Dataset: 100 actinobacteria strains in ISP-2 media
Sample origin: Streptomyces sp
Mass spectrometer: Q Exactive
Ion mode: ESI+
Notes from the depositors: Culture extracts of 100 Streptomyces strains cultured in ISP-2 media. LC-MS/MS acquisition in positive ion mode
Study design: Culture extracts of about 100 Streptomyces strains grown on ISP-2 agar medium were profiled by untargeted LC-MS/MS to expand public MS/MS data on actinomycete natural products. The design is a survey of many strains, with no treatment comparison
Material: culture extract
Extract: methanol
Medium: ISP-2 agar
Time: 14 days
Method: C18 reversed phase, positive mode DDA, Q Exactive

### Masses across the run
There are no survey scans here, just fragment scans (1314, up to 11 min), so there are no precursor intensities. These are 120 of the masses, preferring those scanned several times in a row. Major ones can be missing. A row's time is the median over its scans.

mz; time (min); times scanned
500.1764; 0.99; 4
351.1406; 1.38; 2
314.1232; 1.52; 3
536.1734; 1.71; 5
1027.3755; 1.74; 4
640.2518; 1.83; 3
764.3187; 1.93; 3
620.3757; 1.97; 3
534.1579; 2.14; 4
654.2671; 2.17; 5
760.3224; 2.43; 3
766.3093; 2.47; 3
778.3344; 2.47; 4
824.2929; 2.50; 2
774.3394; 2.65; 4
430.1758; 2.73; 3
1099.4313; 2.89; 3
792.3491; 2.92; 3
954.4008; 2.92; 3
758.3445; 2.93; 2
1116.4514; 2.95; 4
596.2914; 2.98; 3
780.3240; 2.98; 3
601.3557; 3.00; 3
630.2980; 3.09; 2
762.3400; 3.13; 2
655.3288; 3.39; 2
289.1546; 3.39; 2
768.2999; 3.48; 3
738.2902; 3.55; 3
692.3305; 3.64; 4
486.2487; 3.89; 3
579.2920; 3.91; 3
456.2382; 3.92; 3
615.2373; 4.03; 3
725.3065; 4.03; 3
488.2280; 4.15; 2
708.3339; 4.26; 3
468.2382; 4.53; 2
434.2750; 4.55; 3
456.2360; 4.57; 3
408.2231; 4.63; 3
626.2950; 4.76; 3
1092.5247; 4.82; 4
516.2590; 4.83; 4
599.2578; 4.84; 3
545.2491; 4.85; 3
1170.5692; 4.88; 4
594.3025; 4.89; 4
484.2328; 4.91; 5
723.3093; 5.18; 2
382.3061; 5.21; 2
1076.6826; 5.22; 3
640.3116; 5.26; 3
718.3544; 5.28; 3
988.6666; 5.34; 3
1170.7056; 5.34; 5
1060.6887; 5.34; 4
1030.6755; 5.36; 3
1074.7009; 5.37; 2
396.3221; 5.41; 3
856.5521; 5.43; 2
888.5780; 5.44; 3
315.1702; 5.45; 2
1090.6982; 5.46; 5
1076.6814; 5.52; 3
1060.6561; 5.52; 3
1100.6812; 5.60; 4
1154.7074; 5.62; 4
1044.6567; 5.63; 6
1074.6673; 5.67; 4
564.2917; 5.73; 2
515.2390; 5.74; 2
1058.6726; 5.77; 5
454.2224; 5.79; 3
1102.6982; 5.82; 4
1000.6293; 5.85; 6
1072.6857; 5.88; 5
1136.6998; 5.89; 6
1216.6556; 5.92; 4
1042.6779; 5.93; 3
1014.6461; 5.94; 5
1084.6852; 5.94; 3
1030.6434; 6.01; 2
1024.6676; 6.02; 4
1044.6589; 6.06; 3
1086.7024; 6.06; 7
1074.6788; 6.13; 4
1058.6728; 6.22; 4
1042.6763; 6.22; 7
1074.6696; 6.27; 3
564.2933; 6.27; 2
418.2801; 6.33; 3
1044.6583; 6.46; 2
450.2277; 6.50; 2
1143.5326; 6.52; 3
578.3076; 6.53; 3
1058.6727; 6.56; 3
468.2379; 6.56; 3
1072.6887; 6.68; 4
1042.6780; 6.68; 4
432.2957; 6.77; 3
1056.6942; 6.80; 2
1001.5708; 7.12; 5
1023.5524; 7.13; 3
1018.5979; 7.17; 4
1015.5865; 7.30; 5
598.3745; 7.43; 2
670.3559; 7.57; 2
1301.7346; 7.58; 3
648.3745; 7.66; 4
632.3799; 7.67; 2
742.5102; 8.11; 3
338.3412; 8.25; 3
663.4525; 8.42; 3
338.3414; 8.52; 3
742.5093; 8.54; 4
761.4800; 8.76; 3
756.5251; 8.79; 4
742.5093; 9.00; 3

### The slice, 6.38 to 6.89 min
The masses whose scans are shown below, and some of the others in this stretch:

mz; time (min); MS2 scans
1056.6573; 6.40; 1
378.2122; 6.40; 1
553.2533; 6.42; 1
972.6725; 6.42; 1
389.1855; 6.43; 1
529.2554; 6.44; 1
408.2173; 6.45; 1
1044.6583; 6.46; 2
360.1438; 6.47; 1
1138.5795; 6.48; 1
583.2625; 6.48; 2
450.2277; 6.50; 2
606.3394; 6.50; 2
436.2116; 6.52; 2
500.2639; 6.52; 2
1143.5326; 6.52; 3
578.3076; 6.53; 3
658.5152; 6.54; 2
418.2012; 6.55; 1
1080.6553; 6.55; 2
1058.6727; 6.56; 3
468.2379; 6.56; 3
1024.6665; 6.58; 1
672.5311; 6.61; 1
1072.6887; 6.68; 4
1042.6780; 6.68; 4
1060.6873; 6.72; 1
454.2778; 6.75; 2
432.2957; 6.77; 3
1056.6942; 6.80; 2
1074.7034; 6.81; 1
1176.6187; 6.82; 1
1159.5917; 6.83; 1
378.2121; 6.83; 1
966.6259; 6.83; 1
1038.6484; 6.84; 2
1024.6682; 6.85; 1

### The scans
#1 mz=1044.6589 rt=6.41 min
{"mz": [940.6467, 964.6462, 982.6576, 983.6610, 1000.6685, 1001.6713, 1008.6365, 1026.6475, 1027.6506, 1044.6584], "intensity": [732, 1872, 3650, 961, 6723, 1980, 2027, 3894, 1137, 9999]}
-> [M+H]+ of C53H93N3O17; a weak lead is Neocopiamycin A, CC(CCCC=CCCCNC(=N)N)CC(C)C1OC(=O)C=CC(C)C(O)CC(O)C(C)C(O)CCC(C)C(O)CC2(O)OC(CC(OC(=O)CC(=O)O)CC(O)CC(O)C(C)C(O)C=CC1C)CC(O)C2O or something close to it. Class: Macrolides and analogues.
Chance of each structure for C53H93N3O17 [M+H]+: 45% Neocopiamycin A, CC(CCCC=CCCCNC(=N)N)CC(C)C1OC(=O)C=CC(C)C(O)CC(O)C(C)C(O)CCC(C)C(O)CC2(O)OC(CC(OC(=O)CC(=O)O)CC(O)CC(O)C(C)C(O)C=CC1C)CC(O)C2O; 3% CNC(=N)NCCCC=CCCCC(C)CC(C)C1CC=CC(O)C(C)C(O)CC(O)CC(OC(=O)CC(=O)O)CC2CC(O)C(O)C(O)(CC(O)C(C)CCC(O)C(C)C(O)CC(O)C(C)C=CC(=O)O1)O2 (in silico); 52% none of these
Annotated peaks: m/z 940.6467 C50H90N3O13+; m/z 964.6462 C52H90N3O13+; m/z 982.6576 C52H92N3O14+; m/z 1000.6685 C52H94N3O15+; m/z 1008.6365 C53H90N3O15+; m/z 1026.6475 C53H92N3O16+; m/z 1044.6584 C53H94N3O17+ precursor

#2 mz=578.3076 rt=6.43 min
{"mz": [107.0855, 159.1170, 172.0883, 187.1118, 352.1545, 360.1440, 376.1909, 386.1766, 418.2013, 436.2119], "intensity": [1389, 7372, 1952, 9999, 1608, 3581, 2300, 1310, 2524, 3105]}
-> Likely formula C29H40N2O9 ([M+NH4]+, ion C29H44N3O9+).
Chance of each structure for C29H40N2O9 [M+NH4]+: 24% Geldanamycin, COC1=C2CC(C)CC(OC)C(O)C(C)C=C(C)C(OC(N)=O)C(OC)C=CC=C(C)C(=O)NC(=CC1=O)C2=O; 6% Herbimycin C, COC1C=CC=C(C)C(=O)NC2=CC(=O)C=C(C2=O)C(OC)C(C)CC(OC)C(O)C(C)C=C(C)C1OC(N)=O; 70% none of these
Annotated peaks: m/z 107.0855 C8H11+; m/z 159.1170 C12H15+; m/z 172.0883 C12H12O+•; m/z 187.1118 C13H15O+; m/z 360.1440 C19H22NO6+; m/z 418.2013 C26H28NO4+; m/z 436.2119 C26H30NO5+

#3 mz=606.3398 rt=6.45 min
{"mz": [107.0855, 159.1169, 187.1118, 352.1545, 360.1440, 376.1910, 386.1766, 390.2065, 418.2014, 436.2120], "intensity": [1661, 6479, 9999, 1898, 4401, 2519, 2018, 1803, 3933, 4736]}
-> Fragments with one fitting formula: 159.1169 C12H15+, 107.0855 C8H11+. No formula scored well. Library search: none.

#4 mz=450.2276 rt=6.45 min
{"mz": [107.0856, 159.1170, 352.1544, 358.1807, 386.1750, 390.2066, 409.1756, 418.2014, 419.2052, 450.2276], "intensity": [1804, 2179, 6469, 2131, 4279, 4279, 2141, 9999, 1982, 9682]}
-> Tentative composition C27H32NO5+.
Annotated peaks: m/z 107.0856 C8H11+; m/z 159.1170 C12H15+; m/z 352.1544 C21H22NO4+; m/z 358.1807 C24H24NO2+; m/z 386.1750 C25H24NO3+; m/z 390.2066 C25H28NO3+; m/z 418.2014 C26H28NO4+; m/z 450.2276 C27H32NO5+ precursor

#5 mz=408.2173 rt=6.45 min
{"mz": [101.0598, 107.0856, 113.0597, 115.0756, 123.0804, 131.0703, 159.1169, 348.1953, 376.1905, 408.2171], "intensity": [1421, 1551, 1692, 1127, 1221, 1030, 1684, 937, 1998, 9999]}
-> Ion formula C25H30NO4+; adduct and structure open.
Annotated peaks: m/z 101.0598 C5H9O2+; m/z 107.0856 C8H11+; m/z 113.0597 C6H9O2+; m/z 115.0756 C6H11O2+; m/z 123.0804 C8H11O+; m/z 131.0703 C6H11O3+; m/z 159.1169 C12H15+; m/z 348.1953 C23H26NO2+; m/z 376.1905 C24H26NO3+; m/z 408.2171 C25H30NO4+ precursor

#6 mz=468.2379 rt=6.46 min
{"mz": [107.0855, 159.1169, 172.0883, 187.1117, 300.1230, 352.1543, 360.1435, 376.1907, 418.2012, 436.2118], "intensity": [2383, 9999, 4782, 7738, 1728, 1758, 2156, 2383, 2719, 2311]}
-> Ion formula C27H34NO6+; adduct and structure open.
Chance of each structure for C27H37NO8 [M+H-2H2O]+: 15% COC1CCC=C(C)C(=O)NC2=CC(=O)C(=O)C(=C2O)C2OC(C(C)C=C(C)C1O)C(OC)CC2C; 85% none of these
Annotated peaks: m/z 107.0855 C8H11+; m/z 159.1169 C12H15+; m/z 172.0883 C12H12O+•; m/z 187.1117 C13H15O+; m/z 300.1230 C17H18NO4+; m/z 352.1543 C21H22NO4+; m/z 360.1435 C19H22NO6+; m/z 376.1907 C24H26NO3+; m/z 418.2012 C26H28NO4+; m/z 436.2118 C26H30NO5+

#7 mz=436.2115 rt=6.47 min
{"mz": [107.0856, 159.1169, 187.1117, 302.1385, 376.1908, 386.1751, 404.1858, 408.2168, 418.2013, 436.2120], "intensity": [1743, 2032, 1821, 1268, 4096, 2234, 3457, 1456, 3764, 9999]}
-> Ion formula C26H30NO5+; adduct and structure open.
Annotated peaks: m/z 107.0856 C8H11+; m/z 159.1169 C12H15+; m/z 187.1117 C13H15O+; m/z 302.1385 C17H20NO4+; m/z 376.1908 C24H26NO3+; m/z 386.1751 C25H24NO3+; m/z 404.1858 C25H26NO4+; m/z 408.2168 C25H30NO4+; m/z 418.2013 C26H28NO4+; m/z 436.2120 C26H30NO5+ precursor

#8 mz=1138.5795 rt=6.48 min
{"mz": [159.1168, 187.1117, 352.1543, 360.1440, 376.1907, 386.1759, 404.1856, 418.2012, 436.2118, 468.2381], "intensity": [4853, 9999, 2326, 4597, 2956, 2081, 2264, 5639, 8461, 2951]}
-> Elutes with scan 2, and the two masses fit one molecule, C29H40N2O9, as [M+NH4]+ there and [2M+NH4]+ here. [2M+NH4]+ of C29H40N2O9; a weak lead is Geldanamycin, COc1c(O)cc2c(O)c1C=C(C)CC(OC)C(O)C(C)C=C(C)C(OC(N)=O)C(OC)C=CC=C(C)C(=O)N2 or something close to it. This ion alone may not settle the call.
Annotated peaks: m/z 159.1168 C12H15+; m/z 187.1117 C13H15O+

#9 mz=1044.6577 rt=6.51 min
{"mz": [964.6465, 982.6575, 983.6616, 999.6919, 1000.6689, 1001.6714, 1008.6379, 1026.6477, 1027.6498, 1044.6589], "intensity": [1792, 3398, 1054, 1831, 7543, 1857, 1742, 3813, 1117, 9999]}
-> [M+H]+ of C53H93N3O17; a weak lead is Neocopiamycin A, CC(CCCC=CCCCNC(=N)N)CC(C)C1OC(=O)C=CC(C)C(O)CC(O)C(C)C(O)CCC(C)C(O)CC2(O)OC(CC(OC(=O)CC(=O)O)CC(O)CC(O)C(C)C(O)C=CC1C)CC(O)C2O or something close to it.
Chance of each structure for C53H93N3O17 [M+H]+: 45% Neocopiamycin A, CC(CCCC=CCCCNC(=N)N)CC(C)C1OC(=O)C=CC(C)C(O)CC(O)C(C)C(O)CCC(C)C(O)CC2(O)OC(CC(OC(=O)CC(=O)O)CC(O)CC(O)C(C)C(O)C=CC1C)CC(O)C2O; 3% CNC(=N)NCCCC=CCCCC(C)CC(C)C1CC=CC(O)C(C)C(O)CC(O)CC(OC(=O)CC(=O)O)CC2CC(O)C(O)C(O)(CC(O)C(C)CCC(O)C(C)C(O)CC(O)C(C)C=CC(=O)O1)O2 (in silico); 52% none of these
Annotated peaks: m/z 964.6465 C52H90N3O13+; m/z 982.6575 C52H92N3O14+; m/z 1000.6689 C52H94N3O15+; m/z 1008.6379 C53H90N3O15+; m/z 1026.6477 C53H92N3O16+; m/z 1044.6589 C53H94N3O17+ precursor

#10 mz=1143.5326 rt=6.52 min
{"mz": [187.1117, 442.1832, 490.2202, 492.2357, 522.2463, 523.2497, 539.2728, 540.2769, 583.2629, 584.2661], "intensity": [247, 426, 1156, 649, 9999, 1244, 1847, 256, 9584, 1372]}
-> Comes out with scan 8, and together they fit one molecule, C29H40N2O9, as [2M+NH4]+ there and [2M+Na]+ here. So this ion is probably C58H80N4NaO18+.

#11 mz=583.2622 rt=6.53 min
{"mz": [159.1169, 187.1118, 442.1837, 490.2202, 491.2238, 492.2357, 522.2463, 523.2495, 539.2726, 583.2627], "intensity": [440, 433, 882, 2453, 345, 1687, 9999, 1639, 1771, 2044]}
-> Comes out with scan 2, and the two masses fit one molecule, C29H40N2O9, as [M+NH4]+ there and [M+Na]+ here. Tentative: Geldanamycin (C29H40N2O9, [M+Na]+), O(C)C1C=CC=C(C)C(=O)Nc2cc(O)c(OC)c(c2O)C=C(C)CC(OC)C(O)C(C)C=C(C)C1OC(N)=O, or a close isomer.
Annotated peaks: m/z 159.1169 C12H15+; m/z 187.1118 C13H15O+; m/z 522.2463 C28H37NNaO7+; m/z 539.2726 C28H40N2NaO7+; m/z 583.2627 C29H40N2NaO9+ precursor

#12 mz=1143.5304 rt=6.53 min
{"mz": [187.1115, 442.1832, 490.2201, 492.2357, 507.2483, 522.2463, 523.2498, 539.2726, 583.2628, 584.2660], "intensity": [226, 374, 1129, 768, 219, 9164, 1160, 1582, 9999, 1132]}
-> Appears at about the same time as scan 8, and together they fit one molecule, C29H40N2O9, as [2M+NH4]+ there and [2M+Na]+ here. The ion is then C58H80N4NaO18+.

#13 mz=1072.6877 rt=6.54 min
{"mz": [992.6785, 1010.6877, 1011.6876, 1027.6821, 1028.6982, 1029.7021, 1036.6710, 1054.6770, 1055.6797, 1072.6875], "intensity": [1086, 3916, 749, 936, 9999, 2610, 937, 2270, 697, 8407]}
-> Likely formula C55H97N3O17 ([M+H]+, ion C55H98N3O17+).
Annotated peaks: m/z 992.6785 C54H94N3O13+; m/z 1010.6877 C54H96N3O14+; m/z 1028.6982 C54H98N3O15+; m/z 1036.6710 C55H94N3O15+; m/z 1054.6770 C55H96N3O16+; m/z 1072.6875 C55H98N3O17+ precursor

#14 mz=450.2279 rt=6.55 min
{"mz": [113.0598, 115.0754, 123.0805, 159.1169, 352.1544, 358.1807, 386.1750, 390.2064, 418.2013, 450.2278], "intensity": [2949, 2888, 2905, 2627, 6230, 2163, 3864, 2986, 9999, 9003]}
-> Tentative composition C27H32NO5+.
Annotated peaks: m/z 113.0598 C6H9O2+; m/z 115.0754 C6H11O2+; m/z 123.0805 C8H11O+; m/z 159.1169 C12H15+; m/z 352.1544 C21H22NO4+; m/z 358.1807 C24H24NO2+; m/z 386.1750 C25H24NO3+; m/z 390.2064 C25H28NO3+; m/z 418.2013 C26H28NO4+; m/z 450.2278 C27H32NO5+ precursor

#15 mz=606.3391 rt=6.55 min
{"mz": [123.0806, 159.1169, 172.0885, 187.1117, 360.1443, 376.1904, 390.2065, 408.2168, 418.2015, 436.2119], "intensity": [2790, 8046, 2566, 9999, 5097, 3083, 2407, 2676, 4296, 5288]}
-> Fragments with one fitting formula: 159.1169 C12H15+, 123.0806 C8H11O+. No formula scored well. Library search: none.

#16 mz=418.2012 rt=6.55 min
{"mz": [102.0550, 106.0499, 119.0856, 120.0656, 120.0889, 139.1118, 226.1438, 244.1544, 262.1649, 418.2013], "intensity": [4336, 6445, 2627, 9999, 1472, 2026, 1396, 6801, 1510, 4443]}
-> Tentative composition C26H28NO4+.
Annotated peaks: m/z 102.0550 C4H8NO2+; m/z 106.0499 C3H8NO3+; m/z 119.0856 C9H11+; m/z 120.0656 C4H10NO3+; m/z 139.1118 C9H15O+; m/z 226.1438 C12H20NO3+; m/z 418.2013 C26H28NO4+ precursor

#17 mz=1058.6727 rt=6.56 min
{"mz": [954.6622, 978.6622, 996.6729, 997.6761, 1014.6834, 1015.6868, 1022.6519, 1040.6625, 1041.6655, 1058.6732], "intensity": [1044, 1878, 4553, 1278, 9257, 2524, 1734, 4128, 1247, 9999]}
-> Likely Niphithricin A, Copiamycin, CNC(=N)NCCCC=CCCCC(C)CC(C)C1OC(=O)C=CC(C)C(O)CC(O)C(C)C(O)CCC(C)C(O)CC2(O)OC(CC(OC(=O)CC(=O)O)CC(O)CC(O)C(C)C(O)C=CC1C)CC(O)C2O or a close isomer (C54H95N3O17, [M+H]+).
Chance of each structure for C54H95N3O17 [M+H]+: 36% Niphithricin A, Copiamycin, CNC(=N)NCCCC=CCCCC(C)CC(C)C1OC(=O)C=CC(C)C(O)CC(O)C(C)C(O)CCC(C)C(O)CC2(O)OC(CC(OC(=O)CC(=O)O)CC(O)CC(O)C(C)C(O)C=CC1C)CC(O)C2O; 64% none of these
Annotated peaks: m/z 954.6622 C51H92N3O13+; m/z 978.6622 C53H92N3O13+; m/z 996.6729 C53H94N3O14+; m/z 1014.6834 C53H96N3O15+; m/z 1022.6519 C54H92N3O15+; m/z 1040.6625 C54H94N3O16+; m/z 1058.6732 C54H96N3O17+ precursor

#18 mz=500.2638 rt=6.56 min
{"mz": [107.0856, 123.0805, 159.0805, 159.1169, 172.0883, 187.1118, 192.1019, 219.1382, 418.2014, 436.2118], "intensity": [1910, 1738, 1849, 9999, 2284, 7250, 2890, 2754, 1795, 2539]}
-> Ion formula C28H38NO7+; adduct and structure open.
Annotated peaks: m/z 107.0856 C8H11+; m/z 123.0805 C8H11O+; m/z 159.0805 C11H11O+; m/z 159.1169 C12H15+; m/z 172.0883 C12H12O+•; m/z 187.1118 C13H15O+; m/z 192.1019 C11H14NO2+; m/z 219.1382 C14H19O2+; m/z 418.2014 C26H28NO4+; m/z 436.2118 C26H30NO5+

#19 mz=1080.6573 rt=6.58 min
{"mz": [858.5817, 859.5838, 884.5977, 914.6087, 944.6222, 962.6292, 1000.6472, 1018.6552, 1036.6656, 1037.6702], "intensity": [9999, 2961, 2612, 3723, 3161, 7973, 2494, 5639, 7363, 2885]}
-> Appears at about the same time as scan 17, and together they fit one molecule, C54H95N3O17, as [M+H]+ there and [M+Na]+ here. Likely Niphithricin A, Copiamycin, CNC(=N)NCCCC=CCCCC(C)CC(C)C1OC(=O)C=CC(C)C(O)CC(O)C(C)C(O)CCC(C)C(O)CC2(O)OC(CC(OC(=O)CC(=O)O)CC(O)CC(O)C(C)C(O)C=CC1C)CC(O)C2O or a close isomer (C54H95N3O17, [M+Na]+).
Chance of each structure for C54H95N3O17 [M+Na]+: 13% Niphithricin A, Copiamycin, CNC(=N)NCCCC=CCCCC(C)CC(C)C1OC(=O)C=CC(C)C(O)CC(O)C(C)C(O)CCC(C)C(O)CC2(O)OC(CC(OC(=O)CC(=O)O)CC(O)CC(O)C(C)C(O)C=CC1C)CC(O)C2O; 87% none of these
Annotated peaks: m/z 1000.6472 C53H91N3NaO13+; m/z 1018.6552 C53H93N3NaO14+; m/z 1036.6656 C53H95N3NaO15+

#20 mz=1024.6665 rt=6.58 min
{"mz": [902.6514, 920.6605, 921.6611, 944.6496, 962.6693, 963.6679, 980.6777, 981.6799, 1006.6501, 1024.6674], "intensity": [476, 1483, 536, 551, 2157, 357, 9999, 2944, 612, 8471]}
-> Likely formula C54H93N3O15 ([M+H]+, ion C54H94N3O15+).
Annotated peaks: m/z 920.6605 C51H90N3O11+; m/z 962.6693 C53H92N3O12+; m/z 980.6777 C53H94N3O13+; m/z 1024.6674 C54H94N3O15+ precursor

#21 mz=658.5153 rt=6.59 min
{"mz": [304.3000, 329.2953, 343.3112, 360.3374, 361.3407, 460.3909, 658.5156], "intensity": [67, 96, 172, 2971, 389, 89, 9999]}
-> Tentative composition C39H68N3O5+.
Annotated peaks: m/z 343.3112 C23H39N2+; m/z 360.3374 C23H42N3+; m/z 658.5156 C39H68N3O5+ precursor

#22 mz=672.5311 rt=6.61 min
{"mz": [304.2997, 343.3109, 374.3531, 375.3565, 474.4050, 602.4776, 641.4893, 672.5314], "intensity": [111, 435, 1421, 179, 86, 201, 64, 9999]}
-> Candidate ion formulas, none certain: C40H70N3O5+, score 0.34. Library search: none.

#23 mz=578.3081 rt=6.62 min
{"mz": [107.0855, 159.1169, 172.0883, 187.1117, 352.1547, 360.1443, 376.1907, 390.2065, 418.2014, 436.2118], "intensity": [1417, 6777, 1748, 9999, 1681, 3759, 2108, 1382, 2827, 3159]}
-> Appears at about the same time as scan 8, and together they fit one molecule, C29H40N2O9, as [2M+NH4]+ there and [M+NH4]+ here. The ion is then C29H44N3O9+.
Chance of each structure for C29H40N2O9 [M+NH4]+: 24% Geldanamycin, COC1=C2CC(C)CC(OC)C(O)C(C)C=C(C)C(OC(N)=O)C(OC)C=CC=C(C)C(=O)NC(=CC1=O)C2=O; 6% Herbimycin C, COC1C=CC=C(C)C(=O)NC2=CC(=O)C=C(C2=O)C(OC)C(C)CC(OC)C(O)C(C)C=C(C)C1OC(N)=O; 70% none of these
Annotated peaks: m/z 107.0855 C8H11+; m/z 159.1169 C12H15+; m/z 172.0883 C12H12O+•; m/z 187.1117 C13H15O+; m/z 360.1443 C19H22NO6+; m/z 418.2014 C26H28NO4+; m/z 436.2118 C26H30NO5+

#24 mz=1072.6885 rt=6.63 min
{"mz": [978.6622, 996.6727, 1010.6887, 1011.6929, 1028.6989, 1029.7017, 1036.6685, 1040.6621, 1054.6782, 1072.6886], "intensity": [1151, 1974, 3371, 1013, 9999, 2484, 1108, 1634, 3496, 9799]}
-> Likely formula C55H97N3O17 ([M+H]+, ion C55H98N3O17+).
Annotated peaks: m/z 978.6622 C53H92N3O13+; m/z 996.6727 C53H94N3O14+; m/z 1010.6887 C54H96N3O14+; m/z 1028.6989 C54H98N3O15+; m/z 1036.6685 C55H94N3O15+; m/z 1040.6621 C54H94N3O16+; m/z 1054.6782 C55H96N3O16+; m/z 1072.6886 C55H98N3O17+ precursor

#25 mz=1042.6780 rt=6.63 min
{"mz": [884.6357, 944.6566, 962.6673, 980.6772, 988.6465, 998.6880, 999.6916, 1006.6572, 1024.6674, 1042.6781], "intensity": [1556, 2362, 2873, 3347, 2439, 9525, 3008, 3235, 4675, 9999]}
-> Likely formula C54H95N3O16 ([M+H]+, ion C54H96N3O16+).
Annotated peaks: m/z 884.6357 C51H86N3O9+; m/z 944.6566 C53H90N3O11+; m/z 962.6673 C53H92N3O12+; m/z 980.6772 C53H94N3O13+; m/z 988.6465 C54H90N3O13+; m/z 998.6880 C53H96N3O14+; m/z 1006.6572 C54H92N3O14+; m/z 1024.6674 C54H94N3O15+; m/z 1042.6781 C54H96N3O16+ precursor

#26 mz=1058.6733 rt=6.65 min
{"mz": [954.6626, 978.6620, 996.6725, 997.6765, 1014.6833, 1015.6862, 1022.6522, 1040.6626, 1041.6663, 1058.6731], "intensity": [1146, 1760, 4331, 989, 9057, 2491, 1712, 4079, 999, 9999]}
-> Likely Niphithricin A, Copiamycin, CNC(=N)NCCCC=CCCCC(C)CC(C)C1OC(=O)C=CC(C)C(O)CC(O)C(C)C(O)CCC(C)C(O)CC2(O)OC(CC(OC(=O)CC(=O)O)CC(O)CC(O)C(C)C(O)C=CC1C)CC(O)C2O or a close isomer (C54H95N3O17, [M+H]+).
Chance of each structure for C54H95N3O17 [M+H]+: 36% Niphithricin A, Copiamycin, CNC(=N)NCCCC=CCCCC(C)CC(C)C1OC(=O)C=CC(C)C(O)CC(O)C(C)C(O)CCC(C)C(O)CC2(O)OC(CC(OC(=O)CC(=O)O)CC(O)CC(O)C(C)C(O)C=CC1C)CC(O)C2O; 64% none of these
Annotated peaks: m/z 954.6626 C51H92N3O13+; m/z 978.6620 C53H92N3O13+; m/z 996.6725 C53H94N3O14+; m/z 1014.6833 C53H96N3O15+; m/z 1022.6522 C54H92N3O15+; m/z 1040.6626 C54H94N3O16+; m/z 1058.6731 C54H96N3O17+ precursor

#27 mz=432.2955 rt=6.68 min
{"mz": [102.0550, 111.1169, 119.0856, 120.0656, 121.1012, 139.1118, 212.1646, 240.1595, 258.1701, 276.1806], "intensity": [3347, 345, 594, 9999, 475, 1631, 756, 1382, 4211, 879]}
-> Likely CCC(C)CCC(O)CC(=O)OC(CCCCC(C)C)CC(=O)NC(CO)C(=O)O or a close isomer (C22H41NO7, [M+H]+).
Annotated peaks: m/z 102.0550 C4H8NO2+; m/z 119.0856 C9H11+; m/z 120.0656 C4H10NO3+; m/z 121.1012 C9H13+; m/z 139.1118 C9H15O+; m/z 212.1646 C12H22NO2+; m/z 240.1595 C13H22NO3+; m/z 258.1701 C13H24NO4+; m/z 276.1806 C13H26NO5+

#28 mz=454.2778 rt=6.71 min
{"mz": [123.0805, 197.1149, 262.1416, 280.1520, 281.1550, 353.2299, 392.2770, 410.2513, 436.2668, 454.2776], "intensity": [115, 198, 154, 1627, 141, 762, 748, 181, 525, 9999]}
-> Comes out with scan 27, and the two masses fit one molecule, C22H41NO7, as [M+H]+ there and [M+Na]+ here. That would make the ion C22H41NNaO7+.
Annotated peaks: m/z 197.1149 C9H18NaO3+; m/z 280.1520 C13H23NNaO4+; m/z 353.2299 C18H34NaO5+; m/z 436.2668 C22H39NNaO6+; m/z 454.2776 C22H41NNaO7+ precursor

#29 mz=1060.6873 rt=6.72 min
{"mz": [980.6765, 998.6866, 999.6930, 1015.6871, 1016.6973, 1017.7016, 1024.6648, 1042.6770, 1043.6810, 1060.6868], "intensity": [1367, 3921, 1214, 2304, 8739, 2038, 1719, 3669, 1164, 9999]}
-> Tentative composition C54H98N3O17+. This ion alone may not settle the call.
Annotated peaks: m/z 980.6765 C53H94N3O13+; m/z 998.6866 C53H96N3O14+; m/z 1015.6871 C53H97N3O15+•; m/z 1016.6973 C53H98N3O15+; m/z 1024.6648 C54H94N3O15+; m/z 1042.6770 C54H96N3O16+; m/z 1060.6868 C54H98N3O17+ precursor

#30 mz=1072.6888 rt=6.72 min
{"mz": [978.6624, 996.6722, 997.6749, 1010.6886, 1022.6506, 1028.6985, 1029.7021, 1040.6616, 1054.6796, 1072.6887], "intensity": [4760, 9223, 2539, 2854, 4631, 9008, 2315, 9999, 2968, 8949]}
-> Likely formula C55H97N3O17 ([M+H]+, ion C55H98N3O17+).
Annotated peaks: m/z 978.6624 C53H92N3O13+; m/z 996.6722 C53H94N3O14+; m/z 1010.6886 C54H96N3O14+; m/z 1022.6506 C54H92N3O15+; m/z 1028.6985 C54H98N3O15+; m/z 1040.6616 C54H94N3O16+; m/z 1054.6796 C55H96N3O16+; m/z 1072.6887 C55H98N3O17+ precursor

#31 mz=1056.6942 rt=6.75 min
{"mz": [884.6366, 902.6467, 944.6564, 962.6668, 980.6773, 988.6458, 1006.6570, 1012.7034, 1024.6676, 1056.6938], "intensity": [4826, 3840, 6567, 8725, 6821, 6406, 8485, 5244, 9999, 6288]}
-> Losses from the precursor: CH4O to 1024.6676, CO2 to 1012.7034. No formula scored well. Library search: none.

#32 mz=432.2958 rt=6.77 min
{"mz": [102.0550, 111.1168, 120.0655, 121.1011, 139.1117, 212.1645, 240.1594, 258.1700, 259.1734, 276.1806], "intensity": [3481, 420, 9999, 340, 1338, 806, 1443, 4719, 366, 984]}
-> Likely CCC(C)CCC(O)CC(=O)OC(CCCCC(C)C)CC(=O)NC(CO)C(=O)O or a close isomer (C22H41NO7, [M+H]+). Class: Carboxylic acids and derivatives.
Annotated peaks: m/z 102.0550 C4H8NO2+; m/z 111.1168 C8H15+; m/z 120.0655 C4H10NO3+; m/z 139.1117 C9H15O+; m/z 212.1645 C12H22NO2+; m/z 240.1594 C13H22NO3+; m/z 258.1700 C13H24NO4+; m/z 276.1806 C13H26NO5+

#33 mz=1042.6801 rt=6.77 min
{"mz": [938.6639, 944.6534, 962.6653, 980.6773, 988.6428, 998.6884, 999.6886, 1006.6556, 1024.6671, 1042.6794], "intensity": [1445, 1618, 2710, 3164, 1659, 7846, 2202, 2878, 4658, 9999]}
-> Likely formula C54H95N3O16 ([M+H]+, ion C54H96N3O16+).
Annotated peaks: m/z 962.6653 C53H92N3O12+; m/z 980.6773 C53H94N3O13+; m/z 988.6428 C54H90N3O13+; m/z 998.6884 C53H96N3O14+; m/z 1006.6556 C54H92N3O14+; m/z 1024.6671 C54H94N3O15+; m/z 1042.6794 C54H96N3O16+ precursor

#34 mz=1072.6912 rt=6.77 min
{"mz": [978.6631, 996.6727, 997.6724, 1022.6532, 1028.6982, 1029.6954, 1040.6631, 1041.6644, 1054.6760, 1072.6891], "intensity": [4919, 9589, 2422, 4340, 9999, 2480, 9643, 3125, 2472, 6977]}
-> Likely formula C55H97N3O17 ([M+H]+, ion C55H98N3O17+). Class: Macrolides and analogues.
Annotated peaks: m/z 978.6631 C53H92N3O13+; m/z 996.6727 C53H94N3O14+; m/z 997.6724 C54H95NO15+•; m/z 1022.6532 C54H92N3O15+; m/z 1028.6982 C54H98N3O15+; m/z 1040.6631 C54H94N3O16+; m/z 1054.6760 C55H96N3O16+; m/z 1072.6891 C55H98N3O17+ precursor

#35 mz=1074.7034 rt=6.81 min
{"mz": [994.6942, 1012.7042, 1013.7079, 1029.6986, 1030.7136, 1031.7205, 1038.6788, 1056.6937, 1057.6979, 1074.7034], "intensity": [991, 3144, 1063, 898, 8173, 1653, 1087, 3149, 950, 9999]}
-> Tentative composition C52H92N13O11+.
Annotated peaks: m/z 1012.7042 C51H90N13O8+; m/z 1030.7136 C51H92N13O9+; m/z 1038.6788 C52H88N13O9+; m/z 1056.6937 C52H90N13O10+; m/z 1074.7034 C52H92N13O11+ precursor

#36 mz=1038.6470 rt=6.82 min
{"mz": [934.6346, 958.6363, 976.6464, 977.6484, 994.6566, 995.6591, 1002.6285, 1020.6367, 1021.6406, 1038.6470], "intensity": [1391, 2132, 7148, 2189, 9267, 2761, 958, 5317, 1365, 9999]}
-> Losses from the precursor: H2O to 1020.6367, 2 H2O to 1002.6285, CO2 to 994.6566. No formula scored well. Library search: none.

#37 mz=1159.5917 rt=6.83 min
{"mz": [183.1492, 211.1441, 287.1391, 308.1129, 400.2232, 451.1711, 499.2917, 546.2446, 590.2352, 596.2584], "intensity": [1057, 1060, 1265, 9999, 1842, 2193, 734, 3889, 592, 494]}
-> Tentative composition C54H83N10O18+. This ion alone may not settle the call.
Annotated peaks: m/z 183.1492 C10H19N2O+; m/z 211.1441 C11H19N2O2+; m/z 287.1391 C16H19N2O3+

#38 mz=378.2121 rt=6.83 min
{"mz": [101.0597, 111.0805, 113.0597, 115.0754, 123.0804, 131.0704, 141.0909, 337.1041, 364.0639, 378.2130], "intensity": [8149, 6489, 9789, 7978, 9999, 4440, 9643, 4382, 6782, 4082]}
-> Tentative composition C17H32NO8+.
Annotated peaks: m/z 101.0597 C5H9O2+; m/z 111.0805 C7H11O+; m/z 113.0597 C6H9O2+; m/z 115.0754 C6H11O2+; m/z 123.0804 C8H11O+; m/z 131.0704 C6H11O3+; m/z 141.0909 C8H13O2+; m/z 378.2130 C17H32NO8+ precursor

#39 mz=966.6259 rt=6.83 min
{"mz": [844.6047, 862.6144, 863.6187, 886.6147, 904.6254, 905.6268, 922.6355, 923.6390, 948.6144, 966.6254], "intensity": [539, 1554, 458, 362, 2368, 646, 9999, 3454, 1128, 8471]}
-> Losses from the precursor: H2O to 948.6144, CO2 to 922.6355. No formula scored well. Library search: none.

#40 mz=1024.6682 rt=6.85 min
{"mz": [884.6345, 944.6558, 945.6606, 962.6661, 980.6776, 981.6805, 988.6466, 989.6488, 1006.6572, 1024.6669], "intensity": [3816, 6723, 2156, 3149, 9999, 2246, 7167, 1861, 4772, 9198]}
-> Likely formula C54H93N3O15 ([M+H]+, ion C54H94N3O15+).
Annotated peaks: m/z 944.6558 C53H90N3O11+; m/z 962.6661 C53H92N3O12+; m/z 980.6776 C53H94N3O13+; m/z 988.6466 C54H90N3O13+; m/z 1006.6572 C54H92N3O14+; m/z 1024.6669 C54H94N3O15+ precursor

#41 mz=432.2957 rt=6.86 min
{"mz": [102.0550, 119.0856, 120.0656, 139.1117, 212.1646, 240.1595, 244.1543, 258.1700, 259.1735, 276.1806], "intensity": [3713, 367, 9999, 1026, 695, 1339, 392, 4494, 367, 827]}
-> Likely CCC(C)CCC(O)CC(=O)OC(CCCCC(C)C)CC(=O)NC(CO)C(=O)O or a close isomer (C22H41NO7, [M+H]+). Class: Carboxylic acids and derivatives.
Annotated peaks: m/z 102.0550 C4H8NO2+; m/z 120.0656 C4H10NO3+; m/z 139.1117 C9H15O+; m/z 212.1646 C12H22NO2+; m/z 240.1595 C13H22NO3+; m/z 258.1700 C13H24NO4+; m/z 276.1806 C13H26NO5+

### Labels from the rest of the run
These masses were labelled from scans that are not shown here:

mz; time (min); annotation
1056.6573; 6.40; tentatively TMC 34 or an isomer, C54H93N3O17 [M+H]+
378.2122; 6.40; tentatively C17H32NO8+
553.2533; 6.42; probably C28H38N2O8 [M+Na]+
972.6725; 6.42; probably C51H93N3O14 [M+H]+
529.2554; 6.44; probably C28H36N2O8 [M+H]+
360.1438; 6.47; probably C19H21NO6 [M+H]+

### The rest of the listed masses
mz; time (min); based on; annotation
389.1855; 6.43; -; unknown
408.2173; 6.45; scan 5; C25H30NO4+
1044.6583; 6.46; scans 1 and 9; tentatively Neocopiamycin A or an isomer, C53H93N3O17 [M+H]+
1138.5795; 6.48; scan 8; tentatively Geldanamycin or an isomer, C29H40N2O9 [2M+NH4]+
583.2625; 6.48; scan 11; tentatively Geldanamycin or an isomer, C29H40N2O9 [M+Na]+
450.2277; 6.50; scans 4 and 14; tentatively C27H32NO5+
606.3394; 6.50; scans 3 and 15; unknown
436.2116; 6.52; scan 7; C26H30NO5+
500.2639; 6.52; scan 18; C28H38NO7+
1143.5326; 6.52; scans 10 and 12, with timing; probably [2M+Na]+ of the molecule that gives 583.2625 (tentatively Geldanamycin or an isomer)
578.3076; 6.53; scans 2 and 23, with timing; probably [M+NH4]+ of the molecule that gives 583.2625 (tentatively Geldanamycin or an isomer)
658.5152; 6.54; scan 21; tentatively C39H68N3O5+
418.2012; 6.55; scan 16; tentatively C26H28NO4+
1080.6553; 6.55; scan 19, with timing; probably [M+Na]+ of the molecule that gives 1058.6727 (likely Niphithricin A, Copiamycin or an isomer)
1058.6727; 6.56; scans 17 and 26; likely Niphithricin A, Copiamycin or an isomer, C54H95N3O17 [M+H]+
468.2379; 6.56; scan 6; C27H34NO6+
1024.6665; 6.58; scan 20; probably C54H93N3O15 [M+H]+
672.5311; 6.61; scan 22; unknown
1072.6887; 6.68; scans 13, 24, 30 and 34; probably C55H97N3O17 [M+H]+
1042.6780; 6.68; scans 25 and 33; probably C54H95N3O16 [M+H]+
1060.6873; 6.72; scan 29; tentatively C54H98N3O17+
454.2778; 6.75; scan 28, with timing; probably [M+Na]+ of the molecule that gives 432.2957 (C22H41NO7)
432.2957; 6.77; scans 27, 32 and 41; likely CCC(C)CCC(O)CC(=O)OC(CCCCC(C)C)CC(=O)NC(CO)C(=O)O or an isomer, C22H41NO7 [M+H]+
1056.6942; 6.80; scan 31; unknown
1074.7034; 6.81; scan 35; tentatively C52H92N13O11+
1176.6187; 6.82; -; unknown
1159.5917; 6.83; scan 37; tentatively C54H83N10O18+
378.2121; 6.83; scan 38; tentatively C17H32NO8+
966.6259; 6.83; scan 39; unknown
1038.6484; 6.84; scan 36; unknown
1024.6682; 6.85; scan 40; probably C54H93N3O15 [M+H]+

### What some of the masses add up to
- At 6.48 min, 3 masses probably come from one molecule, tentatively Geldanamycin or an isomer (C29H40N2O9): 583.2625 [M+Na]+, 578.3076 [M+NH4]+ and 1143.5326 [2M+Na]+.
- At 6.56 min, 2 masses probably come from one molecule, likely Niphithricin A, Copiamycin or an isomer (C54H95N3O17): 1058.6727 [M+H]+ and 1080.6553 [M+Na]+.
- At 6.77 min, 2 masses probably come from one molecule, likely CCC(C)CCC(O)CC(=O)OC(CCCCC(C)C)CC(=O)NC(CO)C(=O)O or an isomer (C22H41NO7): 432.2957 [M+H]+ and 454.2778 [M+Na]+.